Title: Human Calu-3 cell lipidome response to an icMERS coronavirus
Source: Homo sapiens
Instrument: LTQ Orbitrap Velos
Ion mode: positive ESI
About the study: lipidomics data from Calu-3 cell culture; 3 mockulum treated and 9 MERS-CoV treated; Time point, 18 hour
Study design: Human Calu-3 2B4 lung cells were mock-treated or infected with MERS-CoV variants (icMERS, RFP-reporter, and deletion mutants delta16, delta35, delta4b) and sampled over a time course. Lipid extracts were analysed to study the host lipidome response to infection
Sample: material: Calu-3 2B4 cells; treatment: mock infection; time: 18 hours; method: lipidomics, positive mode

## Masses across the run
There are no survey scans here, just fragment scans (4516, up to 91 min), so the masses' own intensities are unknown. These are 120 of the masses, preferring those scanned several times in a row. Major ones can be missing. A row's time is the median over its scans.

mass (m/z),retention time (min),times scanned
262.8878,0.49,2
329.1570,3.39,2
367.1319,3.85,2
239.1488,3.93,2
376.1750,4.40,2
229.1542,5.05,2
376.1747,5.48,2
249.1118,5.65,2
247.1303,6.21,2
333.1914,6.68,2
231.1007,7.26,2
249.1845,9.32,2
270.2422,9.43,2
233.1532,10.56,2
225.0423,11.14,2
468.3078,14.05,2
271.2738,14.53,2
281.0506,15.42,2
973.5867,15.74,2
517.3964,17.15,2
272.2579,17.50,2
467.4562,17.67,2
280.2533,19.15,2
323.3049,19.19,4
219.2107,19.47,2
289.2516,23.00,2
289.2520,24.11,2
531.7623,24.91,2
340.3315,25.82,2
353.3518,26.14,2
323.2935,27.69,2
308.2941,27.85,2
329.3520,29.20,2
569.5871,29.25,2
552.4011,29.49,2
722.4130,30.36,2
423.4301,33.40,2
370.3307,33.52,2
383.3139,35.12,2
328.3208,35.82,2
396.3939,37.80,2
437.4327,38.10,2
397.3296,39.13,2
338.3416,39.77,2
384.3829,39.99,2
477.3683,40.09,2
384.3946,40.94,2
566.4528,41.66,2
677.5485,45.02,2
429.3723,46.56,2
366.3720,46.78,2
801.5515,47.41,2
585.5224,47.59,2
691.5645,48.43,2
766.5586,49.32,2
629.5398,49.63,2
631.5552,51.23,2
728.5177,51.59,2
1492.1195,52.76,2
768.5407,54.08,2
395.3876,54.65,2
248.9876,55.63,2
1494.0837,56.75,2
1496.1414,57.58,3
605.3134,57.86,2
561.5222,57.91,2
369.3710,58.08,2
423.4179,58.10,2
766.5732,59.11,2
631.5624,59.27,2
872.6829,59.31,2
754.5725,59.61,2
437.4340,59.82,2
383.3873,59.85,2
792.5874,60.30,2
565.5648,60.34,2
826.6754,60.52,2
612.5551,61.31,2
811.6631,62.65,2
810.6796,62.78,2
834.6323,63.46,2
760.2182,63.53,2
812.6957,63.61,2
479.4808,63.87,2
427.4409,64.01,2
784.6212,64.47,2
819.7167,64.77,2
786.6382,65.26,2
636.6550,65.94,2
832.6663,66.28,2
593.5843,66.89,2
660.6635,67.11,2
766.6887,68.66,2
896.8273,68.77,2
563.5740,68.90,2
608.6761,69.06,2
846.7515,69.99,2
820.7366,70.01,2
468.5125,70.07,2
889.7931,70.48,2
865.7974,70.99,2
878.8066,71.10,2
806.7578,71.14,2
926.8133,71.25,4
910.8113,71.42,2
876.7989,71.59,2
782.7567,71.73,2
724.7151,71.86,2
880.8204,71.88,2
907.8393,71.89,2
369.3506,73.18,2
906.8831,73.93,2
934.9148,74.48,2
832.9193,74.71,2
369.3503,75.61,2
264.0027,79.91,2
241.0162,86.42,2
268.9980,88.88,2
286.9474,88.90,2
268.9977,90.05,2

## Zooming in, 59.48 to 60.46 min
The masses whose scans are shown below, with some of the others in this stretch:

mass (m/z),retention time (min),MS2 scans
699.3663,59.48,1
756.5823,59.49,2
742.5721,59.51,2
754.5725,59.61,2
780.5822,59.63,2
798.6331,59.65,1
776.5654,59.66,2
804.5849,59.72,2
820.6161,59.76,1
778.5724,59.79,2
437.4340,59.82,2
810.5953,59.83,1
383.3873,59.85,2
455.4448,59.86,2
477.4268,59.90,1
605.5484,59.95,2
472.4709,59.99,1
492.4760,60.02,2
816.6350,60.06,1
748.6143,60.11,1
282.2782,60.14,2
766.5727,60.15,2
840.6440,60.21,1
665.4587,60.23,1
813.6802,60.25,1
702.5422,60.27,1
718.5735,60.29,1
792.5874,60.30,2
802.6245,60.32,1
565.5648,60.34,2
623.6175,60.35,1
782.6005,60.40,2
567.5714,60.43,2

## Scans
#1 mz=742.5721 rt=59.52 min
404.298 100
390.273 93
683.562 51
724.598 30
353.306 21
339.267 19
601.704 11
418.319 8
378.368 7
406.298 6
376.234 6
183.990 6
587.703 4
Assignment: Tentative composition C42H81NO7P+. This scan alone may not settle the call.

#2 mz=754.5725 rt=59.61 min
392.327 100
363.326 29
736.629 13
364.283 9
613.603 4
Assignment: Tentative composition C43H81NO7P+.
Peak assignments: m/z 392.327 C21H47NO3P+ | m/z 364.283 C22H38NO3+ | m/z 363.326 C24H43O2+

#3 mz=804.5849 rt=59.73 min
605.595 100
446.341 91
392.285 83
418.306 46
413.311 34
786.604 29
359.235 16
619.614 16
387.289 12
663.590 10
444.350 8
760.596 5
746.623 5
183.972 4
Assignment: The ion is C47H83NO7P+. This scan alone may not settle the call.

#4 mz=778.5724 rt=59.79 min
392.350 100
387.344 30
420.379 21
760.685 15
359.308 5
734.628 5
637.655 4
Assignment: Tentatively the lipid PE 40:4 (C45H82NO8P, [M+H-H2O]+). This scan alone may not settle the call.
Peak assignments: m/z 392.350 C25H46NO2+

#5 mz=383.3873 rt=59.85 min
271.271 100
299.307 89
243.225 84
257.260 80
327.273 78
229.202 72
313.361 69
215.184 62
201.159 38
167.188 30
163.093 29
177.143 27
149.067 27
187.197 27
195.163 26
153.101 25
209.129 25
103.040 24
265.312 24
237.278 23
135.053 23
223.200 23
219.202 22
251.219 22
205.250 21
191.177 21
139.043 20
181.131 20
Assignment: Tentative composition C25H51O2+. Some main peaks are unassigned, so the spectrum may be mixed.

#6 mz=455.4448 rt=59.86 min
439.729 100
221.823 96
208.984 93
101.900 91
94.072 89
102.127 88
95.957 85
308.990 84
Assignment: Tentative composition C29H59O3+. This scan alone may not settle the call.

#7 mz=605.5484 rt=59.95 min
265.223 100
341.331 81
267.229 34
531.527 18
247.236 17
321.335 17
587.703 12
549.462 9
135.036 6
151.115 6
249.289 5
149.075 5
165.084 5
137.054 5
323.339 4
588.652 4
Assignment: The ion is C39H73O4+. This scan alone may not settle the call.

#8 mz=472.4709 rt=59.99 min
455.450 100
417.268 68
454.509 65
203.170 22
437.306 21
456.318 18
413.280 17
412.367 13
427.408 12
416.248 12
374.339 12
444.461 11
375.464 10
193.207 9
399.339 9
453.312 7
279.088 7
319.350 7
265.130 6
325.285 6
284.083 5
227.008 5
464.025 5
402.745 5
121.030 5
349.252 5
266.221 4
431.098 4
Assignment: Tentative composition C29H62NO3+.

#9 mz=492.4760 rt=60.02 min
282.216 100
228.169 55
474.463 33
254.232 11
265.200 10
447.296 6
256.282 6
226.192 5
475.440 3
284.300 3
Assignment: The ion is C32H62NO2+. This scan alone may not settle the call. Some main peaks are unassigned, so the spectrum may be mixed.

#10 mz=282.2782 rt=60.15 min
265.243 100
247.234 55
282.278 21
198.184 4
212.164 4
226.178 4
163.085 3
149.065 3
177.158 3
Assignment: The ion is C18H36NO+. This scan alone may not settle the call. Some main peaks are unassigned, so the spectrum may be mixed.

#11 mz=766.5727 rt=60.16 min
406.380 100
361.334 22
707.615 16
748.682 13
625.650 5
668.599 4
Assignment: The ion is C44H81NO7P+. Class: Glycerophospholipids. This scan alone may not settle the call.
Peak assignments: m/z 361.334 C24H43NO+•

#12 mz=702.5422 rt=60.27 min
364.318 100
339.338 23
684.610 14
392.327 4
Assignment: The ion is C39H77NO7P+. This scan alone may not settle the call.

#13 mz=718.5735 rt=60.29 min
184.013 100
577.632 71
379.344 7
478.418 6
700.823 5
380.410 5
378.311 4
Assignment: Tentative composition C40H81NO7P+. Class: Glycerophospholipids. This scan alone may not settle the call.

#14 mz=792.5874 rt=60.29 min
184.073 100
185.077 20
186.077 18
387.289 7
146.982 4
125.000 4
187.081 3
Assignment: Likely formula C46H82NO7P ([M+H]+, ion C46H83NO7P+). Class: Glycerophospholipids.
Peak assignments: m/z 387.289 C25H39O3+ | m/z 184.073 C5H15NO4P+

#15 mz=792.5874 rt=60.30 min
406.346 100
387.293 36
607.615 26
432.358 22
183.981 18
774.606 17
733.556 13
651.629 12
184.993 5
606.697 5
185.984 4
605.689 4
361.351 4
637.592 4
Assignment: Likely formula C46H84NO8P ([M+H-H2O]+, ion C46H83NO7P+).
Peak assignments: m/z 607.615 C44H79+ | m/z 432.358 C24H51NO3P+ | m/z 406.346 C29H44N+ | m/z 387.293 C28H37N+•

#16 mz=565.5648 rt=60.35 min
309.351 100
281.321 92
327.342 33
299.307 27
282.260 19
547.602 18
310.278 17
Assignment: Tentatively N-[2-(hexadecanoylamino)ethyl]octadecanamide, CCCCCCCCCCCCCCCCCC(=O)NCCNC(=O)CCCCCCCCCCCCCCC or a related isomer (C36H72N2O2, [M+H]+). This scan alone may not settle the call.
Peak assignments: m/z 309.351 C22H45+ | m/z 281.321 C20H41+

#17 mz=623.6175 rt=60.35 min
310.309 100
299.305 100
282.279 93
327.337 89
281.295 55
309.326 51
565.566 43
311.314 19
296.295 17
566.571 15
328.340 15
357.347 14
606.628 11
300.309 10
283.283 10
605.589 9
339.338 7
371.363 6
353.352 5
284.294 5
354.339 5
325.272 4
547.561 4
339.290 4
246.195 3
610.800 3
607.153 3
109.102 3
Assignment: Tentative composition C38H79N4O2+. This scan alone may not settle the call.
Peak assignments: m/z 565.566 C36H73N2O2+ | m/z 371.363 C22H47N2O2+ | m/z 357.347 C21H45N2O2+ | m/z 353.352 C22H45N2O+ | m/z 327.337 C20H43N2O+ | m/z 310.309 C20H40NO+ | m/z 309.326 C20H41N2+ | m/z 299.305 C18H39N2O+ | m/z 296.295 C19H38NO+ | m/z 284.294 C18H38NO+ | m/z 282.279 C18H36NO+ | m/z 281.295 C18H37N2+
Structure candidates for C38H78N4O2 [M+H]+, most likely first: CCCCCCCCCCCCCCCC(=O)NCCNCCNCCNC(=O)CCCCCCCCCCCCCCC (0.27) | none of these (0.73)

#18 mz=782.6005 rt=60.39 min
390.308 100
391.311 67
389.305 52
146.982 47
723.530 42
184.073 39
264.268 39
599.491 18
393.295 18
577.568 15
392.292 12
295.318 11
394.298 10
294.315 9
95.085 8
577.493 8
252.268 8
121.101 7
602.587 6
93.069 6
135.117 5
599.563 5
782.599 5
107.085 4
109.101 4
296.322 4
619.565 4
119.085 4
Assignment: Tentative composition C45H85NO7P+. This scan alone may not settle the call.
Peak assignments: m/z 782.599 C45H85NO7P+ precursor | m/z 723.530 C42H76O7P+ | m/z 619.565 C40H75O4+ | m/z 602.587 C40H76NO2+ | m/z 599.491 C38H65NO4+• | m/z 577.568 C42H73+ | m/z 577.493 C33H70O5P+ | m/z 392.292 C20H43NO4P+ | m/z 389.305 C25H41O3+ | m/z 294.315 C20H40N+ | m/z 264.268 C18H34N+ | m/z 252.268 C17H34N+ | m/z 184.073 C5H15NO4P+ | m/z 135.117 C10H15+ | m/z 121.101 C9H13+ | m/z 109.101 C8H13+ | m/z 107.085 C8H11+ | m/z 95.085 C7H11+ | m/z 93.069 C7H9+

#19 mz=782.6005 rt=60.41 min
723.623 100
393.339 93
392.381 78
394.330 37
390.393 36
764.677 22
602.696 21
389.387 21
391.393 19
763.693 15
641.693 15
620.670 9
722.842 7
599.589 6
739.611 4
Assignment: Tentative composition C45H85NO7P+. This scan alone may not settle the call. Some main peaks are unassigned, so the spectrum may be mixed.

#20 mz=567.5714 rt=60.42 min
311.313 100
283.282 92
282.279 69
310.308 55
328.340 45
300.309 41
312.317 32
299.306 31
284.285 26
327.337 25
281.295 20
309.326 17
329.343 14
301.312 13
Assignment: The ion is C36H73N2O2+. The selected precursor is its M+2 isotope peak.

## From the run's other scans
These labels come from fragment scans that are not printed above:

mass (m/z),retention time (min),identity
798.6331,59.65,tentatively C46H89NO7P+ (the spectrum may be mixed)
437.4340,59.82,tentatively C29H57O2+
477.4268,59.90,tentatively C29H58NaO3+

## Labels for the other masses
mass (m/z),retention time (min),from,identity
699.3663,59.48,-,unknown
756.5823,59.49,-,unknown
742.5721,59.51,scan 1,tentatively C42H81NO7P+
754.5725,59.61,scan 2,tentatively C43H81NO7P+
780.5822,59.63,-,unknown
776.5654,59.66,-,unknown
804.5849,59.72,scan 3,probably C47H83NO7P+
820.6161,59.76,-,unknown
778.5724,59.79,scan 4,"tentatively PE 40:4, C45H82NO8P [M+H-H2O]+"
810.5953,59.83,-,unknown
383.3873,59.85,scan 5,tentatively C25H51O2+ (the spectrum may be mixed)
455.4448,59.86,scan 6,tentatively C29H59O3+
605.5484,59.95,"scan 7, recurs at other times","probably C39H73O4+ (perhaps background, or a peak's tail)"
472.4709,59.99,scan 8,tentatively C29H62NO3+
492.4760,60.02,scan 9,probably C32H62NO2+ (the spectrum may be mixed)
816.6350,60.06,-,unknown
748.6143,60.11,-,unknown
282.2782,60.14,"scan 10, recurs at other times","probably C18H36NO+ (the spectrum may be mixed) (perhaps background, or a peak's tail)"
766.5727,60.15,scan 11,probably C44H81NO7P+
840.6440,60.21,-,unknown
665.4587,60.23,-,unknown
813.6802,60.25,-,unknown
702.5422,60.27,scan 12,probably C39H77NO7P+
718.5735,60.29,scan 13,tentatively C40H81NO7P+
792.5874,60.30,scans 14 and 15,probably C46H82NO7P [M+H]+
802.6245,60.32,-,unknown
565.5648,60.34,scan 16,"tentatively N-[2-(hexadecanoylamino)ethyl]octadecanamide or an isomer, C36H72N2O2 [M+H]+, usually a lab contaminant"
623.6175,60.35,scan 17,tentatively C38H79N4O2+
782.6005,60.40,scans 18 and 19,tentatively C45H85NO7P+
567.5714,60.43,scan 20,perhaps an isotope peak of C36H73N2O2+